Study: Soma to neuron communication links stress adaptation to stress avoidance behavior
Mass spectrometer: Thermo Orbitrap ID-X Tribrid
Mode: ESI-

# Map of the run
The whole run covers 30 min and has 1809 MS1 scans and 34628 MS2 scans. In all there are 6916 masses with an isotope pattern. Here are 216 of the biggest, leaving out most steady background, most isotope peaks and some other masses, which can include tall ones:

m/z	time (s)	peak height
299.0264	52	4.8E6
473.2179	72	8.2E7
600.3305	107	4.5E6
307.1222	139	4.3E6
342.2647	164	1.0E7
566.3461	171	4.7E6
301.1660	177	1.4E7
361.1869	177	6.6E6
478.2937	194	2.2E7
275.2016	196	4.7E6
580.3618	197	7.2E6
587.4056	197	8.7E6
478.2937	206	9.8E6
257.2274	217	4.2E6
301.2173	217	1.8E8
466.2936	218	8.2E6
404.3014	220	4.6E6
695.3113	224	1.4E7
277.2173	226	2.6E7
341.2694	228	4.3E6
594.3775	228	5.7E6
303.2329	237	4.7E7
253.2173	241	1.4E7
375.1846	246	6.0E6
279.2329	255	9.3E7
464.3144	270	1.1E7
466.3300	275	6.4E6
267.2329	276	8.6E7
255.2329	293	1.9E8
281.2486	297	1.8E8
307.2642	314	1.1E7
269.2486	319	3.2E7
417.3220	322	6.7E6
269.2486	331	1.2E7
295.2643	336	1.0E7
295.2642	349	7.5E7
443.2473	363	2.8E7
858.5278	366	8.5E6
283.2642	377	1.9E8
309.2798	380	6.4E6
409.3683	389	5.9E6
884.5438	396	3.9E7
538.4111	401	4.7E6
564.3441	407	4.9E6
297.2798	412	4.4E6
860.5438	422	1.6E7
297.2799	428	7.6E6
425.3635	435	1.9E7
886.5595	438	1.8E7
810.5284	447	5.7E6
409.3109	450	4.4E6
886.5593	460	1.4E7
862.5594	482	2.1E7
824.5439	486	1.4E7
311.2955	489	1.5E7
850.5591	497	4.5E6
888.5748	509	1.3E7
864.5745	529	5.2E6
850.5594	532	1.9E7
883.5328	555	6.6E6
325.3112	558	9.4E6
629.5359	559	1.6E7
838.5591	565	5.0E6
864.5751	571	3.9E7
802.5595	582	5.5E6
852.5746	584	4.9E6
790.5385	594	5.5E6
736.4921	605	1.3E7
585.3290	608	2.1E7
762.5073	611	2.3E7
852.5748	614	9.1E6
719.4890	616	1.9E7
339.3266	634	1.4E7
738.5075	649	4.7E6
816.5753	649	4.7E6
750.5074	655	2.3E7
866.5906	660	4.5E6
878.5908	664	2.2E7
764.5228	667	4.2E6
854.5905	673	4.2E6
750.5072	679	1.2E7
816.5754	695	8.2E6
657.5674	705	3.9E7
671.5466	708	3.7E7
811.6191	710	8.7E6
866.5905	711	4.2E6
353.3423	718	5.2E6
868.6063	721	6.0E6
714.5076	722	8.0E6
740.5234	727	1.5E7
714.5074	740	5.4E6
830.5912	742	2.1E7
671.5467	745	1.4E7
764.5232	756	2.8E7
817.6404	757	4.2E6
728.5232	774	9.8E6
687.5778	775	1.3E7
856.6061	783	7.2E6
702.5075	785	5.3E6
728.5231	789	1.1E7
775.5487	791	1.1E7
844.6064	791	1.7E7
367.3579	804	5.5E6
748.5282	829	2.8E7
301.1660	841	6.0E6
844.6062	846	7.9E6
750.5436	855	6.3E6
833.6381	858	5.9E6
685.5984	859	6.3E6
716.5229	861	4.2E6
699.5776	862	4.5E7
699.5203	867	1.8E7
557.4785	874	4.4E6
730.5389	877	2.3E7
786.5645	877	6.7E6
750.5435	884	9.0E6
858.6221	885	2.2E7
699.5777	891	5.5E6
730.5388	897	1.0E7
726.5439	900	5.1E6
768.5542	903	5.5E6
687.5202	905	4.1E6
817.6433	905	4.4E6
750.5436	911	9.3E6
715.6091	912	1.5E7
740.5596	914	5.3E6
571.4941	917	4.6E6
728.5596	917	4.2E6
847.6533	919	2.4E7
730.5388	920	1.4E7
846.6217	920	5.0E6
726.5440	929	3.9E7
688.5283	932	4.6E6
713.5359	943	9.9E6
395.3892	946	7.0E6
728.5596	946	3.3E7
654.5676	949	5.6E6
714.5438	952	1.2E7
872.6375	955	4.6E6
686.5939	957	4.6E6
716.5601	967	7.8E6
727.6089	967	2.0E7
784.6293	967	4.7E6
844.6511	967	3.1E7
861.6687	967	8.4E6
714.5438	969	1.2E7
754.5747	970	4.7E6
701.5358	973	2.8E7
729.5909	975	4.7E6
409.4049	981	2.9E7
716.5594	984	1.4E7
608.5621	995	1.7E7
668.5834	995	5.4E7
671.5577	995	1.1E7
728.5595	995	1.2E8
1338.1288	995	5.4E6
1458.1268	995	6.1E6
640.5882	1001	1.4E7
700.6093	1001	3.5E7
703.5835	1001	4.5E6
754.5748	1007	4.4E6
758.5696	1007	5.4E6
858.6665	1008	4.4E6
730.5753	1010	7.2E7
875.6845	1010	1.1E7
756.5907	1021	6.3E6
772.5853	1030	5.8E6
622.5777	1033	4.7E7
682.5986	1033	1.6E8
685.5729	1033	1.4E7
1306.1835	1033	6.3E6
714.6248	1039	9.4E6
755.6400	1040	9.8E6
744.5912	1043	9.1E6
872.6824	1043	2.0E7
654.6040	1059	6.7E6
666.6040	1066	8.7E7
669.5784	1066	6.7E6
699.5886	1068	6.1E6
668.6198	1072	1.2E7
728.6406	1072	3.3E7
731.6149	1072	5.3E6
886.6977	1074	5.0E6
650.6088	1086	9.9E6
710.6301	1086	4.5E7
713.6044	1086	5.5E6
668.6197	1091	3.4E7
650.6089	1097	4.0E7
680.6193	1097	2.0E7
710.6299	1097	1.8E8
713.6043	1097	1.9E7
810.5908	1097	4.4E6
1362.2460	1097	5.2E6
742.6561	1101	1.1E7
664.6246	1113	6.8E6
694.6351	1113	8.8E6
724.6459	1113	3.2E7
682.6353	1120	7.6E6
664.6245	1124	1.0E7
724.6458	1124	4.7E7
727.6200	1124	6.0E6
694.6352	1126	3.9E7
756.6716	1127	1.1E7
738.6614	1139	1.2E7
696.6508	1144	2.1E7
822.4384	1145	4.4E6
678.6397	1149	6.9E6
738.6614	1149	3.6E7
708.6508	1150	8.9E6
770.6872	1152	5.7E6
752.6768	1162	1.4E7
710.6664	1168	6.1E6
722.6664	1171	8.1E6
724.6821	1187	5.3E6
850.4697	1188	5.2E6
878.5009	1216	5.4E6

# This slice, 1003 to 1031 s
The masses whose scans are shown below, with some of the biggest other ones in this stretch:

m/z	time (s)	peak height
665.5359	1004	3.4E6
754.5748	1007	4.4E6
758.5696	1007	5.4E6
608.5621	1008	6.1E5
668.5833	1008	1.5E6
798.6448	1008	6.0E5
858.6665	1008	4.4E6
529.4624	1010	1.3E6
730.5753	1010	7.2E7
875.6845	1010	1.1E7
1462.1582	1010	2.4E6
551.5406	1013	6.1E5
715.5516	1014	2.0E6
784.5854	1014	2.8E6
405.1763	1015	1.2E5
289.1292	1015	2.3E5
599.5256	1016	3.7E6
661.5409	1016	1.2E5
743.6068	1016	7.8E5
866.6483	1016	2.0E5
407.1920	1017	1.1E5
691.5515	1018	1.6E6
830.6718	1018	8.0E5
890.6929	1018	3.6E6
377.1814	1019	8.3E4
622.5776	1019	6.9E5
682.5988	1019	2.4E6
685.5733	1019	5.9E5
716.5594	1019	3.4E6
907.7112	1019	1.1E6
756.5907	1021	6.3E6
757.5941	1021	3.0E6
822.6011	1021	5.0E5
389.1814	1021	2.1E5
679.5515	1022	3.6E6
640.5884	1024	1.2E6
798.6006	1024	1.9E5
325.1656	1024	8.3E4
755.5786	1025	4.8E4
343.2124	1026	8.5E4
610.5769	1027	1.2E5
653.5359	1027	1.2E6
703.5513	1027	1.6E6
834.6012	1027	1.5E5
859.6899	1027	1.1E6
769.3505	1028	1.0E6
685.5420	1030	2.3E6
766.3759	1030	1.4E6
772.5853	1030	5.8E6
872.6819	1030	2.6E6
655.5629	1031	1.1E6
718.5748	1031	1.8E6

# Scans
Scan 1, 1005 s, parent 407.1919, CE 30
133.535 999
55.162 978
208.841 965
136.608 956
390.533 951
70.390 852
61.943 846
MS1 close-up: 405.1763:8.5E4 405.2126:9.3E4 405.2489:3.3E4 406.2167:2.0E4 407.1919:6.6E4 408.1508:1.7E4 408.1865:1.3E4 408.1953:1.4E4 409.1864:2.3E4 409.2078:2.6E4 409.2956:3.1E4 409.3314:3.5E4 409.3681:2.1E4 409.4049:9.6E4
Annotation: Tentative composition C18H31O10-. A better scan would help confirm this. Much of the strong signal is not assigned to this ion.

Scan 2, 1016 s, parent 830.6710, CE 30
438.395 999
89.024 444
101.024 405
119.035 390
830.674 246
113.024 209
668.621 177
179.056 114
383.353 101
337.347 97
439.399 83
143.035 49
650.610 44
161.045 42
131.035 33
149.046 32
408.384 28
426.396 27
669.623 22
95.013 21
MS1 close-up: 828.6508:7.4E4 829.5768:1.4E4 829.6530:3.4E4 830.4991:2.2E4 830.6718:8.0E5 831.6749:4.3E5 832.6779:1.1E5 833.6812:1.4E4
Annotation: Lipid HexCer 41:0;O4 (C47H93NO10, [M-H]-); chains and positions are not fixed. Confidence 0.97.
Annotated peaks: 89.024 = C3H5O3-; 101.024 = C4H5O3-; 113.024 = C5H5O3-; 119.035 = C4H7O4-; 143.035 = C6H7O4-; 161.045 = C6H9O5-; 179.056 = C6H11O6-; 337.347 = C23H45O-; 383.353 = C24H47O3-; 438.395 = C27H52NO3-; 650.610 = C41H80NO4-; 668.621 = C41H82NO5-; 830.674 = C47H92NO10- precursor

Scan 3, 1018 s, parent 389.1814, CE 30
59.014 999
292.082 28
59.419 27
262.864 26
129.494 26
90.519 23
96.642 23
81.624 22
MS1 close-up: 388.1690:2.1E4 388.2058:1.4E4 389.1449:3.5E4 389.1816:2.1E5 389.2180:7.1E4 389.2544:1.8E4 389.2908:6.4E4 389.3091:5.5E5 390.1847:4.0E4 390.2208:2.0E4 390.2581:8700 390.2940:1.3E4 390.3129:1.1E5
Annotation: Ion formula C18H29O9-; adduct and structure open. Confidence 0.91. The spectrum may be mixed.
Annotated peaks: 59.014 = C2H3O2-

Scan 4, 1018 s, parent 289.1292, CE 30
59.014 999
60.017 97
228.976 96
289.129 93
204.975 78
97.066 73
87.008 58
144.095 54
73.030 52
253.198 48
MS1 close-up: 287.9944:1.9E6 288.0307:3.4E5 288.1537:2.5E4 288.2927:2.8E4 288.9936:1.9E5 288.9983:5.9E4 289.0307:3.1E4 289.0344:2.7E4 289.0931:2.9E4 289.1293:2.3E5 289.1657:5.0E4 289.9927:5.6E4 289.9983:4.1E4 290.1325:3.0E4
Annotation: Ion formula C13H21O7-; adduct and structure open. A better scan would help confirm this. Confidence 0.96. The spectrum may be mixed.
Annotated peaks: 59.014 = C2H3O2-; 73.030 = C3H5O2-; 87.008 = C3H3O3-; 97.066 = C6H9O-; 289.129 = C13H21O7- precursor

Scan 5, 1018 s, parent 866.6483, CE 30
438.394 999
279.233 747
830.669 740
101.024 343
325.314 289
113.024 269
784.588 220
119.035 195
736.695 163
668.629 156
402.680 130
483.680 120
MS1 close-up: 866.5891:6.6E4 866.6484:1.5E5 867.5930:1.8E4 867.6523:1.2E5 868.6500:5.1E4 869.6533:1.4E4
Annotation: Elutes with scan 2, and together they fit one molecule, C47H93NO10, as [M-H]- there and [M+Cl]- here. So this ion is probably C47H93ClNO10-.

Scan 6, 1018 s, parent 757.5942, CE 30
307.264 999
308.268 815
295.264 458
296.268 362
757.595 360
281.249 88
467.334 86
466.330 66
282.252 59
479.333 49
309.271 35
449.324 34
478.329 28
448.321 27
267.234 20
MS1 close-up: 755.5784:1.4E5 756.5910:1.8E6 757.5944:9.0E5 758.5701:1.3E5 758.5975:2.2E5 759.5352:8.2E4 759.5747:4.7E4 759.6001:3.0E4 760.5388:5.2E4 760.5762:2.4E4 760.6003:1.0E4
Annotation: Lipid PE O-38:2 (C43H84NO7P, [M-H]-); chains and positions are not fixed. The selected precursor is its M+1 isotope peak. Confidence 0.91.

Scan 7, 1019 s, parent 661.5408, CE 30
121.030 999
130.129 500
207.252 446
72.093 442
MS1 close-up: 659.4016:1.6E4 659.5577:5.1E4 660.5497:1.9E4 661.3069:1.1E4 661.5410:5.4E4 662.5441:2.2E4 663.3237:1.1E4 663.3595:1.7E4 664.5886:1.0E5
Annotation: Tentative composition C41H73O6-.

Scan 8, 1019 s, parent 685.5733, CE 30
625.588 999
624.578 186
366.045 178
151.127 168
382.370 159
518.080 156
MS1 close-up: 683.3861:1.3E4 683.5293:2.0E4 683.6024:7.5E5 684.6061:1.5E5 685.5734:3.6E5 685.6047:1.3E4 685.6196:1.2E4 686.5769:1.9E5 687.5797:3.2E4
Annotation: Reads as inorganic or metal-containing ion. Confidence 0.80.

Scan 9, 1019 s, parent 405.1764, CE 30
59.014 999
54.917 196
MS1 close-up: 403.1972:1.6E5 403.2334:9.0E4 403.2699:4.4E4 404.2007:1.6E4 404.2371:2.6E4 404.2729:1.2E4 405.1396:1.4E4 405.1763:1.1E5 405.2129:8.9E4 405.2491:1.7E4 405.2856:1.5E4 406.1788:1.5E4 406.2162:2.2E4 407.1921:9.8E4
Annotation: Tentative composition C18H29O10-. A better scan would help confirm this. Confidence 0.90. The spectrum may be mixed.
Annotated peaks: 59.014 = C2H3O2-

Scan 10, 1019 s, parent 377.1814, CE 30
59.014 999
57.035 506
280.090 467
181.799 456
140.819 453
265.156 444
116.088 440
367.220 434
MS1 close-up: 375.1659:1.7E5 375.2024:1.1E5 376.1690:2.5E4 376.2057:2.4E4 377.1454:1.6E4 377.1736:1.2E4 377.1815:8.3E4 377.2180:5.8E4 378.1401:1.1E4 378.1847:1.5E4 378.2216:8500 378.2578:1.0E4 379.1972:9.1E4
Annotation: Tentative composition C17H29O9-. Much of the strong signal is not assigned to this ion. The spectrum may be mixed.

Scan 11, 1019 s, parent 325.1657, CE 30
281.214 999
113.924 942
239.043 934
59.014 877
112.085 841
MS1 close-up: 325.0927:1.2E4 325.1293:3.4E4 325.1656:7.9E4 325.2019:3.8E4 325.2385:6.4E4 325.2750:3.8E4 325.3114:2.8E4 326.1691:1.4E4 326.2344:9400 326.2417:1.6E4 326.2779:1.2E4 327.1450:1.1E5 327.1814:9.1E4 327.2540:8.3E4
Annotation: Tentative composition C17H25O6-. Another ion of the same compound would help confirm this. The spectrum may be mixed.

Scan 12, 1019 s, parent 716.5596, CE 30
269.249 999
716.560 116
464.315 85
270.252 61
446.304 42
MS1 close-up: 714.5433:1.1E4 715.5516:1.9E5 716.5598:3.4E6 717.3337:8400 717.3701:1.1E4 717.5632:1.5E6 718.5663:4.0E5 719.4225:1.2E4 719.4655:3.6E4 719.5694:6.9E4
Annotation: Ion formula C40H79NO7P-; adduct and structure open. Confidence 1.00. Likely class: Glycerophospholipids.
Annotated peaks: 269.249 = C17H33O2-; 446.304 = C23H45NO5P-; 464.315 = C23H47NO6P-; 716.560 = C40H79NO7P- precursor

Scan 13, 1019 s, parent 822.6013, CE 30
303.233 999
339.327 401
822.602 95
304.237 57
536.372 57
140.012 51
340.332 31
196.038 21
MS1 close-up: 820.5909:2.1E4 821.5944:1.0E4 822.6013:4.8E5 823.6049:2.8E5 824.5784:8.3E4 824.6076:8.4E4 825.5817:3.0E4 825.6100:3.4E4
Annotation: phosphatidylethanolamine; PE 20:4_22:0; C47H86NO8P; [M-H]-.
Annotated peaks: 140.012 = C2H7NO4P-; 303.233 = C20H31O2-; 339.327 = C22H43O2-; 536.372 = C27H55NO7P-; 822.602 = C47H85NO8P- precursor

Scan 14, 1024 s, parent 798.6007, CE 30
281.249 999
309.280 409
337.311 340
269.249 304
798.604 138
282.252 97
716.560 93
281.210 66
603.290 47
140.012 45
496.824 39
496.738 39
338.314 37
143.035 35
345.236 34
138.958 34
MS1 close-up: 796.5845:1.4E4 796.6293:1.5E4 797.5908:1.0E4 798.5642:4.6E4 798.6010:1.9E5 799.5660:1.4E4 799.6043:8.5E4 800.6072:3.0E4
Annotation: Fragments are those of a phosphatidylethanolamine. Mass fits PE 40:2, C45H86NO8P, as [M-H]-.
Annotated peaks: 140.012 = C2H7NO4P-; 269.249 = C17H33O2-; 281.249 = C18H33O2-; 309.280 = C20H37O2-; 337.311 = C22H41O2-; 716.560 = C40H79NO7P- (loss of C5H6O); 798.604 = C45H85NO8P- precursor

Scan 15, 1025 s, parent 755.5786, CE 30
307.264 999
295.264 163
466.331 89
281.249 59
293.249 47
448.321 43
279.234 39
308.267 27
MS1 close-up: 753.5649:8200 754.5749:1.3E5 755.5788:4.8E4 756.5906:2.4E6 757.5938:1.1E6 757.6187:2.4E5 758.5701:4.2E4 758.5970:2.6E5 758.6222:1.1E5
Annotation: Tentatively the lipid PE O-38:3 (C43H82NO7P, [M-H]-). The selected precursor is its M+1 isotope peak. Confidence 0.63.

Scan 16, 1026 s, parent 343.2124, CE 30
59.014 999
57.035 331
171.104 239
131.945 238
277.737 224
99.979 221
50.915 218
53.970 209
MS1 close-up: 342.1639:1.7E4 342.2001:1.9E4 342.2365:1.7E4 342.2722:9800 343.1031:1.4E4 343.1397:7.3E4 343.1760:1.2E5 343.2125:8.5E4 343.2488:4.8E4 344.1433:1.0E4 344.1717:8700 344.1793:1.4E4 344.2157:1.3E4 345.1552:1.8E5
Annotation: Tentative composition C18H31O6-. The spectrum may be mixed.

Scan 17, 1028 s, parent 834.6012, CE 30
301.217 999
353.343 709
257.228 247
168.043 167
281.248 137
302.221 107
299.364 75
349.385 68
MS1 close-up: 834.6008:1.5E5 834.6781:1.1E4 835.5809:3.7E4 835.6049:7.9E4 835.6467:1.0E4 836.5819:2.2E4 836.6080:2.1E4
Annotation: Ion C48H85NO8P-, likely [M-H]- of C48H86NO8P; structure open. Confidence 0.99. Likely class: Glycerophospholipids.
Annotated peaks: 168.043 = C4H11NO4P-; 257.228 = C19H29-; 281.248 = C18H33O2-; 301.217 = C20H29O2-; 349.385 = C25H49-; 353.343 = C23H45O2-

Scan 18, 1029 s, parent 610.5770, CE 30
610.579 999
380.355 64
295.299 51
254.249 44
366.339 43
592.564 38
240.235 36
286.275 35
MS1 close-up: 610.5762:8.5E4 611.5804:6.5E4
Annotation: Tentative composition C38H76NO4-.

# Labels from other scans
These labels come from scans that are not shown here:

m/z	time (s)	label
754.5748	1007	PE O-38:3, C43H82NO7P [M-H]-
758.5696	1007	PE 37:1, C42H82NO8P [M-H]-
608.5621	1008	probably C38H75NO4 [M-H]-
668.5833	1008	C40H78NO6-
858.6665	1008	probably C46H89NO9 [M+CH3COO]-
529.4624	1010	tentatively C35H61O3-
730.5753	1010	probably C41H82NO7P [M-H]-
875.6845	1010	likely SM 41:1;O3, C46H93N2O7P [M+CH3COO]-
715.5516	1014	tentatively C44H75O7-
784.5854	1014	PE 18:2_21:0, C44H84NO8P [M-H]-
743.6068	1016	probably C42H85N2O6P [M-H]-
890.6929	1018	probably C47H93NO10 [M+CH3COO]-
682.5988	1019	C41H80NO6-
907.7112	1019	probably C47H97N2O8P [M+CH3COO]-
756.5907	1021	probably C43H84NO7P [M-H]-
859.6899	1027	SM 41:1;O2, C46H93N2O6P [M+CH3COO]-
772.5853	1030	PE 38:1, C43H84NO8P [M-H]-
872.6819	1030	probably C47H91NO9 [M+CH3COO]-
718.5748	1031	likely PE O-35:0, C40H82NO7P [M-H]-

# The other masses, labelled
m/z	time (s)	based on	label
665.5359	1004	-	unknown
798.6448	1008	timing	probably [M-H]- of the molecule that gives 858.6665 (C46H89NO9)
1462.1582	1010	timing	probably [2M-H]- of the molecule that gives 730.5753 (C41H82NO7P)
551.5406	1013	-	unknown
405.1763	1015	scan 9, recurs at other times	tentatively C18H29O10- (the spectrum may be mixed) (perhaps background, or a peak's tail)
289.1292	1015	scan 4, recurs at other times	probably C13H21O7- (the spectrum may be mixed) (perhaps background, or a peak's tail)
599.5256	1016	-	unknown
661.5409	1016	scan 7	tentatively C41H73O6-
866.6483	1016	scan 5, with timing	probably [M+Cl]- of the molecule that gives 830.6718 (HexCer 41:0;O4)
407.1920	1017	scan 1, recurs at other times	tentatively C18H31O10- (the spectrum may be mixed) (perhaps background, or a peak's tail)
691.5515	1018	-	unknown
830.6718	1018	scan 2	HexCer 41:0;O4, C47H93NO10 [M-H]-
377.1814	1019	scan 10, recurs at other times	tentatively C17H29O9- (the spectrum may be mixed) (perhaps background, or a peak's tail)
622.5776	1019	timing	probably [M-H]- of the molecule that gives 682.5988 (C39H77NO4)
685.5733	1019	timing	probably [M+NO3]- of the molecule that gives 682.5988 (C39H77NO4)
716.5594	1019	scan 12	C40H79NO7P-
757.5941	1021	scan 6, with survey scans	probably an isotope peak of 756.5907
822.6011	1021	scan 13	PE 20:4_22:0, C47H86NO8P [M-H]-
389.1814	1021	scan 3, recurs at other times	C18H29O9- (the spectrum may be mixed) (perhaps background, or a peak's tail)
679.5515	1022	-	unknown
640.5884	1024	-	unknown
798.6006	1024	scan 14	PE 40:2, C45H86NO8P [M-H]-
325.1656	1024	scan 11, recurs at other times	tentatively C17H25O6- (the spectrum may be mixed) (perhaps background, or a peak's tail)
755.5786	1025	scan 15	perhaps an isotope peak of C43H81NO7P-
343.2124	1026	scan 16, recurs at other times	tentatively C18H31O6- (the spectrum may be mixed) (perhaps background, or a peak's tail)
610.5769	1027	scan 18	tentatively C38H76NO4-
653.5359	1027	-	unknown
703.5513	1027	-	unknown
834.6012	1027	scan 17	probably C48H86NO8P [M-H]-
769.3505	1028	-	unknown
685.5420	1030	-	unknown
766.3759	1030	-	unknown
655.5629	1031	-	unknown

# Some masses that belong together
- At 1008 s, 2 masses probably come from one molecule, C46H89NO9: 858.6665 [M+CH3COO]- and 798.6448 [M-H]-.
- At 1010 s, 2 masses probably come from one molecule, C41H82NO7P: 730.5753 [M-H]- and 1462.1582 [2M-H]-.
- At 1018 s, 2 masses probably come from one molecule, HexCer 41:0;O4 (C47H93NO10): 830.6718 [M-H]- and 866.6483 [M+Cl]-.
- At 1019 s, 3 masses probably come from one molecule, C39H77NO4: 682.5988 [M+CH3COO]-, 622.5776 [M-H]- and 685.5733 [M+NO3]-.